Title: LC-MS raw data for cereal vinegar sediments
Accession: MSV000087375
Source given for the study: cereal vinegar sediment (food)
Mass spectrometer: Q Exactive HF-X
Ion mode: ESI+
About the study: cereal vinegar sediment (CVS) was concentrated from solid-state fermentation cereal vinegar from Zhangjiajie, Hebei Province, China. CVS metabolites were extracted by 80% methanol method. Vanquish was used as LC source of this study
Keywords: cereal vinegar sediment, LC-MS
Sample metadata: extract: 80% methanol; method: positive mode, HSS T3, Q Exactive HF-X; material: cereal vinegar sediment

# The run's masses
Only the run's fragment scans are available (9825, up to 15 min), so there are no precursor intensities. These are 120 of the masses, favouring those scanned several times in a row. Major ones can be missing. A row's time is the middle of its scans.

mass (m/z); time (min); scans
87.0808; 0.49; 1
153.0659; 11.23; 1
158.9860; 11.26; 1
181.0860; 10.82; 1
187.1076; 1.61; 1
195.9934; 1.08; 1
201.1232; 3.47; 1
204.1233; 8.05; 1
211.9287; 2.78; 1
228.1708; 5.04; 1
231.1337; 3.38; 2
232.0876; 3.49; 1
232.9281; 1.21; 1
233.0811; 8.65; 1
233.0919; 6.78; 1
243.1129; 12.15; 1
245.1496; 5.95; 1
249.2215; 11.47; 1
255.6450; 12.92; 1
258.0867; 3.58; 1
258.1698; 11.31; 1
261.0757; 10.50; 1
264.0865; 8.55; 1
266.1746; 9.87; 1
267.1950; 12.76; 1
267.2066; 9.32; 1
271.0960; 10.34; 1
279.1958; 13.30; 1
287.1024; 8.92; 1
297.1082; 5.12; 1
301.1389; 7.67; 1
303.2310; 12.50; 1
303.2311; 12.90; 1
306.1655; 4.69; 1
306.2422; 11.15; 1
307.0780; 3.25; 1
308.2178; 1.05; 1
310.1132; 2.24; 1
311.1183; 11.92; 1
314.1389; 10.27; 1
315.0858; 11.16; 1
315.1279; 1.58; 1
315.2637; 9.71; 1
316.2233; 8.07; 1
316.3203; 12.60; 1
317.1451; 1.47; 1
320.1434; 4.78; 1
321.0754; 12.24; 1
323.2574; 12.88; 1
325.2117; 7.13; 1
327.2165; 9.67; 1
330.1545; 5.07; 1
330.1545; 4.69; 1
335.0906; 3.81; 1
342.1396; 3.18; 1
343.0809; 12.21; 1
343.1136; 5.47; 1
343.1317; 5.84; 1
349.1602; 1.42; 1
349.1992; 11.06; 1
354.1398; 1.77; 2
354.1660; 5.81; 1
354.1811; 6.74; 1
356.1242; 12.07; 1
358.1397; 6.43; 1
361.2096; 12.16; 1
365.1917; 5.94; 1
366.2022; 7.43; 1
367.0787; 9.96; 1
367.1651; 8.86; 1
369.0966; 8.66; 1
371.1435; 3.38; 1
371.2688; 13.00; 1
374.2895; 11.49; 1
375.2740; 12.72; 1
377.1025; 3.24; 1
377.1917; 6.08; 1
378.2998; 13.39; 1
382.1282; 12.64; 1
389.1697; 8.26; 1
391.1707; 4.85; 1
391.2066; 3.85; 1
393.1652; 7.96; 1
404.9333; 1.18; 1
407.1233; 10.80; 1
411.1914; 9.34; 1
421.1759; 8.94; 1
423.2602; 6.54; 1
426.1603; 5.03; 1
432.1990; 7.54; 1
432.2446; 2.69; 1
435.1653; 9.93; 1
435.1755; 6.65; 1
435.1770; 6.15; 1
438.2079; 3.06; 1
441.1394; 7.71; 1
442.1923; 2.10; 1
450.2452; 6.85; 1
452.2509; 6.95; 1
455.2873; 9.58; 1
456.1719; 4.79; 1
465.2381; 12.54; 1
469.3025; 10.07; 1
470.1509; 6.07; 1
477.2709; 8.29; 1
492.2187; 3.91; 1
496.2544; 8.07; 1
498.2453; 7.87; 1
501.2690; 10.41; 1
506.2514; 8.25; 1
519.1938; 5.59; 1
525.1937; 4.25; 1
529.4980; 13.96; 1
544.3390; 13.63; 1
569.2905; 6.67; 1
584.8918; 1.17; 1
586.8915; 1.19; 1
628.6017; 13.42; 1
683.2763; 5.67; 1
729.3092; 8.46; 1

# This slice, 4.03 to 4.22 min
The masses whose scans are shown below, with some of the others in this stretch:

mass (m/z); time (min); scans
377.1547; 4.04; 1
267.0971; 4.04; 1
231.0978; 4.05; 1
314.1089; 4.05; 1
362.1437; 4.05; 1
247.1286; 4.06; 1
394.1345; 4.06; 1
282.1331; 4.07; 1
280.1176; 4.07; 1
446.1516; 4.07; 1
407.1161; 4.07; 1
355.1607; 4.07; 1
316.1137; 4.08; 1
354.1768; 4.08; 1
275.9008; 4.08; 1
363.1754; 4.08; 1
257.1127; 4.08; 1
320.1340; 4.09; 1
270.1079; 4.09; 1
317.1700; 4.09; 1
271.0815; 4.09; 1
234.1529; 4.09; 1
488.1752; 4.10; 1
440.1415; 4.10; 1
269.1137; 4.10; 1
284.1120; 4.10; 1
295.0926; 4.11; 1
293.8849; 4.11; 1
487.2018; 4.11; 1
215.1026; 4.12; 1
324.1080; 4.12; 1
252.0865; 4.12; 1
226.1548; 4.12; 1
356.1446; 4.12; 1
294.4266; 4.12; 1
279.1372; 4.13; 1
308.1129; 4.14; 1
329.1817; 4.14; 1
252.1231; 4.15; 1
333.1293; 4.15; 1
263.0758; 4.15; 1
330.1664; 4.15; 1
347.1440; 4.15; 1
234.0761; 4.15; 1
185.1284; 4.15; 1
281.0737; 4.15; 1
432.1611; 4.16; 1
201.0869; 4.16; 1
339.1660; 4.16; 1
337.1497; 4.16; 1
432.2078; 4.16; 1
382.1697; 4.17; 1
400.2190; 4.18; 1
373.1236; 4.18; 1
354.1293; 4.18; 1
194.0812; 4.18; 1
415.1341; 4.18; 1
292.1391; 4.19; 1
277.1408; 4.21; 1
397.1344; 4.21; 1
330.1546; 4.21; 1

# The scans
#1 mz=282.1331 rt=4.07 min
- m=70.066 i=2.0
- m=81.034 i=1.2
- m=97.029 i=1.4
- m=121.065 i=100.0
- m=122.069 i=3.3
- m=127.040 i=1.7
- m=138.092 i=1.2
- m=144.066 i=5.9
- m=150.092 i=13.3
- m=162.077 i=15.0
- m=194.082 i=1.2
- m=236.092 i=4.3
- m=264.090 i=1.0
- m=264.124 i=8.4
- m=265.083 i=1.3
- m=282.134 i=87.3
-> Ion formula C14H20NO5+; adduct and structure open. (p = 1.00).
Annotated peaks: m/z 282.134 C14H20NO5+ precursor | m/z 264.124 C14H18NO4+ (H2O lost) | m/z 236.092 C12H14NO4+ (C2H6O lost) | m/z 162.077 C6H12NO4+ (C8H8O lost) | m/z 150.092 C9H12NO+ (C5H8O4 lost) | m/z 144.066 C6H10NO3+ (C8H10O2 lost) | m/z 121.065 C8H9O+ (C6H11NO4 lost)

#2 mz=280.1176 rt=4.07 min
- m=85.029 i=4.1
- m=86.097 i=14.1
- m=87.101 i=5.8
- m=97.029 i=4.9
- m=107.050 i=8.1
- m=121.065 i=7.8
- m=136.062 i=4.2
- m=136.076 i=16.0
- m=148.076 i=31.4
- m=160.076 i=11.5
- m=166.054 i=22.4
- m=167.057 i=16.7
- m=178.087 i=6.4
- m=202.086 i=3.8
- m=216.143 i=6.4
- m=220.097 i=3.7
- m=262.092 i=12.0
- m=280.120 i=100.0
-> Ion formula C14H18NO5+; adduct and structure open. Possibly formed in the source. (p = 0.97).
Annotated peaks: m/z 280.120 C14H18NO5+ precursor | m/z 220.097 C12H14NO3+ (C2H4O2 lost) | m/z 202.086 C12H12NO2+ (C2H6O3 lost) | m/z 178.087 C10H12NO2+ (C4H6O3 lost) | m/z 160.076 C10H10NO+ (C4H8O4 lost) | m/z 148.076 C9H10NO+ (C5H8O4 lost) | m/z 136.076 C8H10NO+ (C6H8O4 lost) | m/z 121.065 C8H9O+ (C6H9NO4 lost) | m/z 107.050 C7H7O+ (C7H11NO4 lost) | m/z 97.029 C5H5O2+ (C9H13NO3 lost) | m/z 86.097 C5H12N+ (C9H6O5 lost) | m/z 85.029 C4H5O2+ (C10H13NO3 lost)

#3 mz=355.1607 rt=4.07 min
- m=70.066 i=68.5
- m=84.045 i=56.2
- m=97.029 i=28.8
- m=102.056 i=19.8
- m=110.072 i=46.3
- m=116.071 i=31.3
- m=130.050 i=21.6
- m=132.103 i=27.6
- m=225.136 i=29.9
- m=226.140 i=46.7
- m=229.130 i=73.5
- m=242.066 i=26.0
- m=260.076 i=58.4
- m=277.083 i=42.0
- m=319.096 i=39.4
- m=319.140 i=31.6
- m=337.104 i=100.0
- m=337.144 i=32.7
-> Small ions: 132.103 C6H14NO2+, 130.050 C5H8NO3+, 116.071 C5H10NO2+, 110.072 C5H8N3+, 102.056 C4H8NO2+, 97.029 C5H5O2+, 84.045 C4H6NO+, 70.066 C4H8N+. Often a marker: 110.072 (histidine immonium), 84.045 (glutamate or glutamine fragment), 70.066 (proline immonium); isomers are possible.

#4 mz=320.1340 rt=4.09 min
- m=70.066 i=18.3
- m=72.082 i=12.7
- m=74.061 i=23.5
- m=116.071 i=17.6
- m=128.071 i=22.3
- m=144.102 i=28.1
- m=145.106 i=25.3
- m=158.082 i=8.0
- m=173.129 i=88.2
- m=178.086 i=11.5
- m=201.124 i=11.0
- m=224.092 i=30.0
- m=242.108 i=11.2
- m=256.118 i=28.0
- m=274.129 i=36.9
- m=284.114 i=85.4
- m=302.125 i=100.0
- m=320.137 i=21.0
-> Likely formula C13H21NO8 ([M+H]+, ion C13H22NO8+). (p = 0.97). Likely class: Carboxylic acids and derivatives.
Annotated peaks: m/z 320.137 C13H22NO8+ precursor | m/z 302.125 C13H20NO7+ (H2O lost) | m/z 284.114 C13H18NO6+ (2 H2O lost) | m/z 256.118 C12H18NO5+ (CH2O2 + H2O lost) | m/z 224.092 C11H14NO4+ | m/z 178.086 C10H12NO2+ | m/z 158.082 C7H12NO3+ (C6H10O5 lost) | m/z 144.102 C7H14NO2+ (C6H8O6 lost) | m/z 128.071 C6H10NO2+ (C7H12O6 lost) | m/z 116.071 C5H10NO2+ | m/z 74.061 C3H8NO+ | m/z 72.082 C4H10N+ | m/z 70.066 C4H8N+

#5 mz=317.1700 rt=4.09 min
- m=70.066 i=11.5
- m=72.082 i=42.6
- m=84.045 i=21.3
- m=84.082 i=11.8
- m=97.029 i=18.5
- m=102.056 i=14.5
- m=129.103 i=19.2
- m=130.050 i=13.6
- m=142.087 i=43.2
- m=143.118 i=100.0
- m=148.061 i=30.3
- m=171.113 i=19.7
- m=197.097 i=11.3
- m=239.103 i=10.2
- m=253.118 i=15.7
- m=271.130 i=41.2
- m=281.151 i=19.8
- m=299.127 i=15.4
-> Best ion formula, uncertain: C14H25N2O6+. This ion alone may not settle the call. (p = 0.74).
Annotated peaks: m/z 281.151 C14H21N2O4+ (2 H2O lost) | m/z 271.130 C12H19N2O5+ (C2H6O lost) | m/z 253.118 C12H17N2O4+ | m/z 239.103 C11H15N2O4+ | m/z 171.113 C8H15N2O2+ (C6H10O4 lost) | m/z 148.061 C5H10NO4+ (C9H15NO2 lost) | m/z 143.118 C7H15N2O+ (C7H10O5 lost) | m/z 142.087 C7H12NO2+ (C7H13NO4 lost) | m/z 130.050 C5H8NO3+ (C9H17NO3 lost) | m/z 129.103 C6H13N2O+ (C8H12O5 lost) | m/z 102.056 C4H8NO2+ | m/z 97.029 C5H5O2+ | m/z 84.082 C5H10N+ | m/z 84.045 C4H6NO+ | m/z 72.082 C4H10N+ | m/z 70.066 C4H8N+

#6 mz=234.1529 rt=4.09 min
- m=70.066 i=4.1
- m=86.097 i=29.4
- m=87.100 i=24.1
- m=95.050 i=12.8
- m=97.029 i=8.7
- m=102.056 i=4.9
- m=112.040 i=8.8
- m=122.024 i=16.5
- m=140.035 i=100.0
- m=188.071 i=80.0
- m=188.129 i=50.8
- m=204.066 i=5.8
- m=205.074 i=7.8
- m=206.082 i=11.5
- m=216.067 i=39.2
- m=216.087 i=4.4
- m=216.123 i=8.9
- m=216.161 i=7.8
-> Small ions: 86.097 C5H12N+. Often a marker: 86.097 (leucine or isoleucine immonium); isomers are possible.

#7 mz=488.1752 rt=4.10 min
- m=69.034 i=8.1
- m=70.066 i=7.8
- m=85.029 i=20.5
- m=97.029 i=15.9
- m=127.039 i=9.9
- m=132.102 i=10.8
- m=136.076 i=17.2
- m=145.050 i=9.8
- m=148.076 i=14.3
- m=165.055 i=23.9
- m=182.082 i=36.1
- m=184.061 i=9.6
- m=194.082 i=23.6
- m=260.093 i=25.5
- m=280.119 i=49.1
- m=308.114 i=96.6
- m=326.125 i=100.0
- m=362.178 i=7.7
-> Ion formula C21H30NO12+; adduct and structure open. (p = 1.00).
Annotated peaks: m/z 326.125 C15H20NO7+ (C6H10O5 lost) | m/z 308.114 C15H18NO6+ (C6H12O6 lost) | m/z 280.119 C14H18NO5+ | m/z 260.093 C14H14NO4+ | m/z 194.082 C10H12NO3+ | m/z 184.061 C8H10NO4+ | m/z 182.082 C9H12NO3+ | m/z 165.055 C9H9O3+ | m/z 148.076 C9H10NO+ | m/z 145.050 C6H9O4+ | m/z 136.076 C8H10NO+ | m/z 132.102 C6H14NO2+ | m/z 127.039 C6H7O3+ | m/z 97.029 C5H5O2+ | m/z 85.029 C4H5O2+ | m/z 70.066 C4H8N+ | m/z 69.034 C4H5O+

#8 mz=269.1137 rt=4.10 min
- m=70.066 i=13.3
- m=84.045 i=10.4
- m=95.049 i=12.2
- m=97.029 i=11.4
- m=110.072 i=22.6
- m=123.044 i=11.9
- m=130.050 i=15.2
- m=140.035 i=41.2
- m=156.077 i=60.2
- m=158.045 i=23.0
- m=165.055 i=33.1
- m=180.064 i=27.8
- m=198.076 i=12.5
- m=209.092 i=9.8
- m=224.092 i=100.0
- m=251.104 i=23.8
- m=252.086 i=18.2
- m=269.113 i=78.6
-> Likely formula C12H16N2O5 ([M+H]+, ion C12H17N2O5+). (p = 0.94). Likely class: Carboxylic acids and derivatives.
Annotated peaks: m/z 269.113 C12H17N2O5+ precursor | m/z 251.104 C12H15N2O4+ (H2O lost) | m/z 224.092 C11H14NO4+ (CH3NO lost) | m/z 198.076 C9H12NO4+ (C3H5NO lost) | m/z 165.055 C9H9O3+ (C3H8N2O2 lost) | m/z 158.045 C6H8NO4+ (C6H9NO lost) | m/z 140.035 C6H6NO3+ (C6H11NO2 lost) | m/z 130.050 C5H8NO3+ (C7H9NO2 lost) | m/z 123.044 C7H7O2+ (C5H10N2O3 lost) | m/z 97.029 C5H5O2+ (C7H12N2O3 lost) | m/z 95.049 C6H7O+ (C6H10N2O4 lost) | m/z 84.045 C4H6NO+ (C8H11NO4 lost) | m/z 70.066 C4H8N+ (C8H9NO5 lost)

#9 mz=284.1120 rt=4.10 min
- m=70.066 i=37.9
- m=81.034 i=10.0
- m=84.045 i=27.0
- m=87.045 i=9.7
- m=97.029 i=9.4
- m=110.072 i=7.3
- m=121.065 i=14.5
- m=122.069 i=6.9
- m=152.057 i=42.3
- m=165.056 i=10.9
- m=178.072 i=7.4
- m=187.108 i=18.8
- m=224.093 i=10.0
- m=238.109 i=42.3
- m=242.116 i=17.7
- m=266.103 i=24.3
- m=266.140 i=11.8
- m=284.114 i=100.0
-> Likely formula C13H17NO6 ([M+H]+, ion C13H18NO6+). (p = 0.95). Likely class: Carboxylic acids and derivatives.
Candidates for C13H17NO6 [M+H]+, with the chance of each: CC(O)C(NC(Cc1ccc(O)cc1)C(=O)O)C(=O)O 0.11 | other 0.89
Annotated peaks: m/z 284.114 C13H18NO6+ precursor | m/z 266.103 C13H16NO5+ (H2O lost) | m/z 242.116 C12H18O5+• | m/z 238.109 C12H16NO4+ (CH2O2 lost) | m/z 224.093 C11H14NO4+ (C2H4O2 lost) | m/z 178.072 C6H12NO5+ (C7H6O lost) | m/z 165.056 C9H9O3+ (C4H9NO3 lost) | m/z 121.065 C8H9O+ (C5H9NO5 lost) | m/z 97.029 C5H5O2+ (C8H13NO4 lost) | m/z 87.045 C4H7O2+ (C9H11NO4 lost) | m/z 84.045 C4H6NO+ | m/z 81.034 C5H5O+ | m/z 70.066 C4H8N+

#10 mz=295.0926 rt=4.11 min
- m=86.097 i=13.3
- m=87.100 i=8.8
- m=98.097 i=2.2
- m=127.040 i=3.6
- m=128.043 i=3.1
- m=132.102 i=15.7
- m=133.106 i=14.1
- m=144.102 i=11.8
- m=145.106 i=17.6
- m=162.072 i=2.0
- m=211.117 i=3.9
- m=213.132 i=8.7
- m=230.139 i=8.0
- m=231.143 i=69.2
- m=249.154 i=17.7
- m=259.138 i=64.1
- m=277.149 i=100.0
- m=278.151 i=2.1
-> Small ions: 132.102 C6H14NO2+, 86.097 C5H12N+.

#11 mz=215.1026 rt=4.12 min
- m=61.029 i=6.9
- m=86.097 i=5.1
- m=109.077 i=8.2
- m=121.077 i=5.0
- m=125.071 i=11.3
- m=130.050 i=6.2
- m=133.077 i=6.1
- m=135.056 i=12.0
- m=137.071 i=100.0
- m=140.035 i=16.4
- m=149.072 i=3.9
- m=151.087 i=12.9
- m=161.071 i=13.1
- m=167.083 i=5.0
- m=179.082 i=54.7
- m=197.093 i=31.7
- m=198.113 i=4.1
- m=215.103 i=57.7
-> Likely formula C9H14N2O4 ([M+H]+, ion C9H15N2O4+). (p = 1.00). Likely class: Diazines.
Candidates for C9H14N2O4 [M+H]+, with the chance of each: 1-(5-methylpyrazin-2-yl)butane-1,2,3,4-tetrol, Cc1cnc(C(O)C(O)C(O)CO)cn1 0.13 | 1-(6-methylpyrazin-2-yl)butane-1,2,3,4-tetrol, Cc1cncc(C(O)C(O)C(O)CO)n1 0.12 | other 0.75
Annotated peaks: m/z 215.103 C9H15N2O4+ precursor | m/z 197.093 C9H13N2O3+ (H2O lost) | m/z 179.082 C9H11N2O2+ (2 H2O lost) | m/z 167.083 C8H11N2O2+ (CH4O2 lost) | m/z 161.071 C9H9N2O+ (3 H2O lost) | m/z 151.087 C8H11N2O+ (CH2O2 + H2O lost) | m/z 140.035 C6H6NO3+ (C3H9NO lost) | m/z 137.071 C7H9N2O+ (C2H6O3 lost) | m/z 135.056 C7H7N2O+ | m/z 133.077 C8H9N2+ | m/z 130.050 C5H8NO3+ (C4H7NO lost) | m/z 125.071 C6H9N2O+ (C3H6O3 lost) | m/z 121.077 C7H9N2+ (C2H6O4 lost) | m/z 109.077 C6H9N2+ (C3H6O4 lost) | m/z 86.097 C5H12N+ (C4H3NO4 lost) | m/z 61.029 C2H5O2+ (C7H10N2O2 lost)

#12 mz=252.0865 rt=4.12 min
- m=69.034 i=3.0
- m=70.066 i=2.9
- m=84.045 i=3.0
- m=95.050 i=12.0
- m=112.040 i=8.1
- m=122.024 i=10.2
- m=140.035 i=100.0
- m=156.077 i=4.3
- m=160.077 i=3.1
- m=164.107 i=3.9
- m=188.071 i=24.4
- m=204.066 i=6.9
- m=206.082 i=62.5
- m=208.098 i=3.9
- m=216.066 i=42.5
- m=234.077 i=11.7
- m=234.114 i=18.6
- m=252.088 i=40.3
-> Ion formula C12H14NO5+; adduct and structure open. (p = 0.99).
Annotated peaks: m/z 252.088 C12H14NO5+ precursor | m/z 234.077 C12H12NO4+ (H2O lost) | m/z 216.066 C12H10NO3+ (2 H2O lost) | m/z 206.082 C11H12NO3+ (CH2O2 lost) | m/z 204.066 C11H10NO3+ (CH4O2 lost) | m/z 188.071 C11H10NO2+ (CH2O2 + H2O lost) | m/z 140.035 C6H6NO3+ (C6H8O2 lost) | m/z 122.024 C6H4NO2+ (C6H10O3 lost) | m/z 112.040 C5H6NO2+ (C7H8O3 lost) | m/z 95.050 C6H7O+ (C6H7NO4 lost)

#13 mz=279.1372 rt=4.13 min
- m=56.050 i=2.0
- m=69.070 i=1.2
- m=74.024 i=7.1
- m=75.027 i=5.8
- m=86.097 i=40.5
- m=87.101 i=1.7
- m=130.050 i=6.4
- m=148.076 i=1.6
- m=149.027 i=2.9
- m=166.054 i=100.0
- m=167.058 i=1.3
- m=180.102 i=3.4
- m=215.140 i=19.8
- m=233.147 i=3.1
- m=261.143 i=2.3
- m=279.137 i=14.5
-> Likely formula C11H22N2O4S ([M+H]+, ion C11H23N2O4S+). (p = 0.97). Likely class: Carboxylic acids and derivatives.
Candidates for C11H22N2O4S [M+H]+, with the chance of each: Ile-Met(O), CCC(C)C(N)C(=O)NC(CC[S+](C)[O-])C(=O)O 0.39 | CC(C)CC(N)C(=O)NC(CCS(C)=O)C(=O)O 0.18 | other 0.43
Annotated peaks: m/z 279.137 C11H23N2O4S+ precursor | m/z 215.140 C10H19N2O3+ (CH4OS lost) | m/z 166.054 C5H12NO3S+ (C6H11NO lost) | m/z 130.050 C5H8NO3+ (C6H15NOS lost) | m/z 86.097 C5H12N+ (C6H11NO4S lost) | m/z 75.027 C3H7S+ | m/z 74.024 C2H4NO2+

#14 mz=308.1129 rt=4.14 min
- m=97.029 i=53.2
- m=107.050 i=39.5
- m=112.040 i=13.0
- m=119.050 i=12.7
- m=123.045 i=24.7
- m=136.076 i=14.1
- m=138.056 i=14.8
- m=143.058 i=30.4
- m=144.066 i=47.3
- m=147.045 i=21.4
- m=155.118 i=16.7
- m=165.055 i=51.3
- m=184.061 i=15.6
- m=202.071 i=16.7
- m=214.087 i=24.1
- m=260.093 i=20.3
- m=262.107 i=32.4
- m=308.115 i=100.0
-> Ion formula C15H18NO6+; adduct and structure open. (p = 1.00). Likely class: Carboxylic acids and derivatives.
Annotated peaks: m/z 308.115 C15H18NO6+ precursor | m/z 260.093 C14H14NO4+ (CH4O2 lost) | m/z 214.087 C13H12NO2+ (C2H6O4 lost) | m/z 202.071 C8H12NO5+ (C7H6O lost) | m/z 184.061 C8H10NO4+ (C7H8O2 lost) | m/z 165.055 C9H9O3+ (C6H9NO3 lost) | m/z 147.045 C9H7O2+ (C6H11NO4 lost) | m/z 144.066 C6H10NO3+ (C9H8O3 lost) | m/z 138.056 C7H8NO2+ (C8H10O4 lost) | m/z 136.076 C8H10NO+ (C7H8O5 lost) | m/z 123.045 C7H7O2+ (C8H11NO4 lost) | m/z 119.050 C8H7O+ (C7H11NO5 lost) | m/z 112.040 C5H6NO2+ (C10H12O4 lost) | m/z 107.050 C7H7O+ | m/z 97.029 C5H5O2+

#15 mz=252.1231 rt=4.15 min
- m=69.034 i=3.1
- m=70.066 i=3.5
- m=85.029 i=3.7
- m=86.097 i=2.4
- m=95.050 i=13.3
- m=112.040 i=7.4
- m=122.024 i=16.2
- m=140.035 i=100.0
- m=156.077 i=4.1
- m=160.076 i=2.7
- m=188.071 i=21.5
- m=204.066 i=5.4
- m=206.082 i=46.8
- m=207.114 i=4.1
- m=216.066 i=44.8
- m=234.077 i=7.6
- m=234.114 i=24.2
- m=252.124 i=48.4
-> Ion formula C13H18NO4+; adduct and structure open. (p = 1.00).
Annotated peaks: m/z 252.124 C13H18NO4+ precursor | m/z 234.114 C13H16NO3+ (H2O lost) | m/z 206.082 C11H12NO3+ (C2H6O lost) | m/z 204.066 C11H10NO3+ | m/z 188.071 C11H10NO2+ | m/z 140.035 C6H6NO3+ (C7H12O lost) | m/z 122.024 C6H4NO2+ (C7H14O2 lost) | m/z 112.040 C5H6NO2+ (C8H12O2 lost) | m/z 95.050 C6H7O+ (C7H11NO3 lost)

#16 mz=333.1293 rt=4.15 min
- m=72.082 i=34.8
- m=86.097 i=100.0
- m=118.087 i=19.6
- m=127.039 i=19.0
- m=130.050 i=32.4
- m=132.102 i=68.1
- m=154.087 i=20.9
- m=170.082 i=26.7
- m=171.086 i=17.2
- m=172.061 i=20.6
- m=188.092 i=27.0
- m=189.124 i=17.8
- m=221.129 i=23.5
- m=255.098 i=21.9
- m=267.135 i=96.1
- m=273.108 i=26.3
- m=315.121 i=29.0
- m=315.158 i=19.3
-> Best ion formula, uncertain: C13H21N2O8+. (p = 0.82).
Annotated peaks: m/z 315.121 C13H19N2O7+ (H2O lost) | m/z 273.108 C11H17N2O6+ (C2H4O2 lost) | m/z 255.098 C11H15N2O5+ (C2H6O3 lost) | m/z 221.129 C12H17N2O2+ (CH4O6 lost) | m/z 189.124 C8H17N2O3+ (C5H4O5 lost) | m/z 188.092 C8H14NO4+ (C5H7NO4 lost) | m/z 172.061 C7H10NO4+ (C6H11NO4 lost) | m/z 170.082 C8H12NO3+ (C5H9NO5 lost) | m/z 154.087 C8H12NO2+ (C5H9NO6 lost) | m/z 132.102 C6H14NO2+ | m/z 130.050 C5H8NO3+ | m/z 127.039 C6H7O3+ | m/z 118.087 C5H12NO2+ | m/z 86.097 C5H12N+ | m/z 72.082 C4H10N+

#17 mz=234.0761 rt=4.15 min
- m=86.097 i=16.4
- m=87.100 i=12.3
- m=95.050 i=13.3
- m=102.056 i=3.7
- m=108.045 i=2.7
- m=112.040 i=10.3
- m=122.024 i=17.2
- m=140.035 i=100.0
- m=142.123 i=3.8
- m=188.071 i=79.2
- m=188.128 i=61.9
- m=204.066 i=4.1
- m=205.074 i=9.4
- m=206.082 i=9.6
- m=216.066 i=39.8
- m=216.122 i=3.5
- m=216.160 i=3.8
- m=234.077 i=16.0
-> Ion formula C12H12NO4+; adduct and structure open. (p = 0.99).
Annotated peaks: m/z 234.077 C12H12NO4+ precursor | m/z 216.066 C12H10NO3+ (H2O lost) | m/z 206.082 C11H12NO3+ (CO lost) | m/z 204.066 C11H10NO3+ (CH2O lost) | m/z 188.071 C11H10NO2+ (CH2O2 lost) | m/z 140.035 C6H6NO3+ (C6H6O lost) | m/z 122.024 C6H4NO2+ (C6H8O2 lost) | m/z 112.040 C5H6NO2+ (C7H6O2 lost) | m/z 95.050 C6H7O+ (C6H5NO3 lost)

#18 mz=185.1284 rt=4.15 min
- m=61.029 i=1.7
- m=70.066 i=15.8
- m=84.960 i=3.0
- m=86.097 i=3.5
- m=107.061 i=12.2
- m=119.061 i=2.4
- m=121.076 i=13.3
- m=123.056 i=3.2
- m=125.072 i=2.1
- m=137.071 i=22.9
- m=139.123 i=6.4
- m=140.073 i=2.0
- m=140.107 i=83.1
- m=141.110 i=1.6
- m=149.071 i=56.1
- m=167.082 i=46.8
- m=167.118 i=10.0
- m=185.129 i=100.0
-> Ion formula C9H17N2O2+; adduct and structure open. (p = 1.00).
Annotated peaks: m/z 185.129 C9H17N2O2+ precursor | m/z 167.118 C9H15N2O+ (H2O lost) | m/z 140.107 C8H14NO+ (CH3NO lost) | m/z 139.123 C8H15N2+ (CH2O2 lost) | m/z 137.071 C7H9N2O+ | m/z 121.076 C7H9N2+ | m/z 107.061 C6H7N2+ | m/z 86.097 C5H12N+ (C4H5NO2 lost) | m/z 70.066 C4H8N+ (C5H9NO2 lost)

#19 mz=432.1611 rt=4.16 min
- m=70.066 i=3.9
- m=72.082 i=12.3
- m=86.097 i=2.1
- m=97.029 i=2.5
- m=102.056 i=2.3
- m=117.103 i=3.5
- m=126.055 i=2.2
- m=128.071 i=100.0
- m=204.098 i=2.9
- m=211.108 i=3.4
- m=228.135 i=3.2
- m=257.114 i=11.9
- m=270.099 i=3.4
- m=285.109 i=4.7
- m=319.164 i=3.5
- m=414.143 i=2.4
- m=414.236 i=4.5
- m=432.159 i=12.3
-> Likely formula C17H25N3O10 ([M+H]+, ion C17H26N3O10+). (p = 0.74).
Annotated peaks: m/z 432.159 C17H26N3O10+ precursor | m/z 285.109 C12H17N2O6+ (C5H9NO4 lost) | m/z 257.114 C11H17N2O5+ (C6H9NO5 lost) | m/z 128.071 C6H10NO2+ | m/z 72.082 C4H10N+

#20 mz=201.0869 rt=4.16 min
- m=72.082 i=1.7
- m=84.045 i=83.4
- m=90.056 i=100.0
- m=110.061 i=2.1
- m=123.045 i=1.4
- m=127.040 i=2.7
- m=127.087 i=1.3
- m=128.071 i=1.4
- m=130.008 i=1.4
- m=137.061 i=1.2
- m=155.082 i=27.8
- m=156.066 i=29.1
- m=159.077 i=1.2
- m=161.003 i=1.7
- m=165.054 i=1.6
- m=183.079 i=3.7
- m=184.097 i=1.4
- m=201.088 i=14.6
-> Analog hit: Pyroglutamylglycine | O=C(O)CNC(=O)C1CCC(=O)N1 | [M+H]+ | delta +14.0157 | +CH2. So [M+H]+ of C8H12N2O4. The formula is firmer than the structure.
Annotated peaks: m/z 201.088 C8H13N2O4+ precursor | m/z 159.077 C6H11N2O3+ (C2H2O lost) | m/z 156.066 C7H10NO3+ (CH3NO lost) | m/z 155.082 C7H11N2O2+ (CH2O2 lost) | m/z 128.071 C6H10NO2+ (C2H3NO2 lost) | m/z 127.087 C6H11N2O+ (C2H2O3 lost) | m/z 110.061 C6H8NO+ (C2H5NO3 lost) | m/z 90.056 C3H8NO2+ (C5H5NO2 lost) | m/z 84.045 C4H6NO+ (C4H7NO3 lost)

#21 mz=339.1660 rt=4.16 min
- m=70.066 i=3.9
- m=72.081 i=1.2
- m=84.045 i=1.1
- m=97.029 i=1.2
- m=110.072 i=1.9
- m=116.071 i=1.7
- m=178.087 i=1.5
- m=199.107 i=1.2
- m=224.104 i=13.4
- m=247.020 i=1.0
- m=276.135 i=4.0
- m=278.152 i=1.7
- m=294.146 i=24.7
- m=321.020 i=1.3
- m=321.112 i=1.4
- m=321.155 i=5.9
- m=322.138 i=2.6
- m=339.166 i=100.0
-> Likely formula C15H22N4O5 ([M+H]+, ion C15H23N4O5+). (p = 0.84).
Annotated peaks: m/z 339.166 C15H23N4O5+ precursor | m/z 294.146 C14H20N3O4+ (CH3NO lost) | m/z 278.152 C14H20N3O3+ (CH3NO2 lost) | m/z 276.135 C14H18N3O3+ (CH5NO2 lost) | m/z 224.104 C10H14N3O3+ (C5H9NO2 lost) | m/z 178.087 C10H12NO2+ (C5H11N3O3 lost) | m/z 116.071 C5H10NO2+ | m/z 110.072 C5H8N3+ | m/z 97.029 C5H5O2+ | m/z 84.045 C4H6NO+ | m/z 72.081 C4H10N+ | m/z 70.066 C4H8N+

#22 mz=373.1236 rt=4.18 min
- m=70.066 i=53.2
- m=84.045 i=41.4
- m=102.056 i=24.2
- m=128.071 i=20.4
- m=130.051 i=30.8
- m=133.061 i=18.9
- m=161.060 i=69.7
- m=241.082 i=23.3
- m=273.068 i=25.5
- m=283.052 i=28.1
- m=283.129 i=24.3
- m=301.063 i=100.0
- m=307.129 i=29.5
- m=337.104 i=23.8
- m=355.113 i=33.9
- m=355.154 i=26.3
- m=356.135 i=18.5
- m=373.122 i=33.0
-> Precursor loses 2 H2O to 337.104, C5H8O4 to 241.082. Small ions: 130.051 C5H8NO3+, 128.071 C6H10NO2+, 102.056 C4H8NO2+, 84.045 C4H6NO+, 70.066 C4H8N+. Often a marker: 84.045 (glutamate or glutamine fragment), 70.066 (proline immonium); isomers are possible.

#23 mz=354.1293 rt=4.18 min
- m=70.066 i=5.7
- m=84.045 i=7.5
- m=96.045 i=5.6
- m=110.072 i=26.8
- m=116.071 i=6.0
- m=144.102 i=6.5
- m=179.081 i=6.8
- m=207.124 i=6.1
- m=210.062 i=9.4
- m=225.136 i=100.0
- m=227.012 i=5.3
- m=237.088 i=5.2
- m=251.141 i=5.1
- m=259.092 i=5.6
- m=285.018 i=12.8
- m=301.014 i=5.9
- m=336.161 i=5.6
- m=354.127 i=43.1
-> Small ions: 144.102 C7H14NO2+, 116.071 C5H10NO2+, 110.072 C5H8N3+, 96.045 C5H6NO+, 84.045 C4H6NO+, 70.066 C4H8N+. Often a marker: 110.072 (histidine immonium); isomers are possible.

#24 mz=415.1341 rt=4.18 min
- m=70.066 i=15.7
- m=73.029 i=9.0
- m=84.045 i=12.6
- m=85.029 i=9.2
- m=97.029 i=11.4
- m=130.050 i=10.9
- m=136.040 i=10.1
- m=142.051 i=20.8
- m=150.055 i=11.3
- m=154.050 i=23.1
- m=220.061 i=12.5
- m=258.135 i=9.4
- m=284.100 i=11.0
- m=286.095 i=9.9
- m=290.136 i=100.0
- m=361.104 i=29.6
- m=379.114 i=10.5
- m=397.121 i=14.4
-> Best ion formula, uncertain: C17H23N2O10+. This ion alone may not settle the call. (p = 0.79).
Annotated peaks: m/z 379.114 C17H19N2O8+ (2 H2O lost) | m/z 361.104 C17H17N2O7+ (3 H2O lost) | m/z 284.100 C9H18NO9+ (C8H5NO lost) | m/z 258.135 C12H20NO5+ (C5H3NO5 lost) | m/z 220.061 C11H10NO4+ (C6H13NO6 lost) | m/z 154.050 C7H8NO3+ | m/z 150.055 C8H8NO2+ | m/z 142.051 C6H8NO3+ | m/z 136.040 C7H6NO2+ | m/z 130.050 C5H8NO3+ | m/z 97.029 C5H5O2+ | m/z 85.029 C4H5O2+ | m/z 84.045 C4H6NO+ | m/z 73.029 C3H5O2+ | m/z 70.066 C4H8N+

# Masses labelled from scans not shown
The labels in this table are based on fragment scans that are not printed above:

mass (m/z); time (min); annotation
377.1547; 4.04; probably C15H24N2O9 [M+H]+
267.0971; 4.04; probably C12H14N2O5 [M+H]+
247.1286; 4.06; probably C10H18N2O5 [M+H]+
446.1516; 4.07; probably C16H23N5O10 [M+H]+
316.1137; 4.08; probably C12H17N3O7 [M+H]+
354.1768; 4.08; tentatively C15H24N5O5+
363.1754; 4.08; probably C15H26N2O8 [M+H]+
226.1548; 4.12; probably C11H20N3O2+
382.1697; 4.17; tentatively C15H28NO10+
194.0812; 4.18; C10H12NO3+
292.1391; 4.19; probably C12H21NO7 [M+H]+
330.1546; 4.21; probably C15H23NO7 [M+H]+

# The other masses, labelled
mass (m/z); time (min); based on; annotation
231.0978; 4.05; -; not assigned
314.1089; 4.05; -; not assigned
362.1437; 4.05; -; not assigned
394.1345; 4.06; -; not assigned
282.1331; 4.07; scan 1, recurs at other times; C14H20NO5+ (perhaps background, or a peak's tail)
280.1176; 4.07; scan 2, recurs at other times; probably C14H18NO5+ (perhaps background, or a peak's tail)
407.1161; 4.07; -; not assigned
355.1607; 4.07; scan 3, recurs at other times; not assigned (perhaps background, or a peak's tail)
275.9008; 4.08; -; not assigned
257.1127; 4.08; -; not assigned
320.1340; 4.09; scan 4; probably C13H21NO8 [M+H]+
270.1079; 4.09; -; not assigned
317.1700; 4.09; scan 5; tentatively C14H25N2O6+
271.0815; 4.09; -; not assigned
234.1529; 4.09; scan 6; not assigned
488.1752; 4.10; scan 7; C21H30NO12+
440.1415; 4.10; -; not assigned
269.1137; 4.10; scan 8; probably C12H16N2O5 [M+H]+
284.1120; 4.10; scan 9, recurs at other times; probably C13H17NO6 [M+H]+ (perhaps background, or a peak's tail)
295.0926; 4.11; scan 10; not assigned
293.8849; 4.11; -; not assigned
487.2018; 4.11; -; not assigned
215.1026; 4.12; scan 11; probably C9H14N2O4 [M+H]+
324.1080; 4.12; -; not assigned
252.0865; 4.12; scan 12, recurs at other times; C12H14NO5+ (perhaps background, or a peak's tail)
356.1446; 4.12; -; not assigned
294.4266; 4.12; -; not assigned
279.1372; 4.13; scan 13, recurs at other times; probably C11H22N2O4S [M+H]+ (perhaps background, or a peak's tail)
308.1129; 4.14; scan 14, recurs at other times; C15H18NO6+ (perhaps background, or a peak's tail)
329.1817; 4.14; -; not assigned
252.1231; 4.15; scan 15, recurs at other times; C13H18NO4+ (perhaps background, or a peak's tail)
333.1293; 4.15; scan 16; tentatively C13H21N2O8+
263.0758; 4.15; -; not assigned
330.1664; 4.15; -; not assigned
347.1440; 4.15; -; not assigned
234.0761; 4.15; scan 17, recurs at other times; C12H12NO4+ (perhaps background, or a peak's tail)
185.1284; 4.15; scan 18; C9H17N2O2+
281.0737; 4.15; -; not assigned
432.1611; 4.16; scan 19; probably C17H25N3O10 [M+H]+
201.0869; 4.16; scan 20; probably C8H12N2O4 [M+H]+
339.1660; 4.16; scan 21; probably C15H22N4O5 [M+H]+
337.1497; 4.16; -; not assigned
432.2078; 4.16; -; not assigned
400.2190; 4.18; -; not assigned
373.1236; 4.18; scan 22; not assigned
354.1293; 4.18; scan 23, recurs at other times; not assigned (perhaps background, or a peak's tail)
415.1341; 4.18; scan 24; tentatively C17H23N2O10+
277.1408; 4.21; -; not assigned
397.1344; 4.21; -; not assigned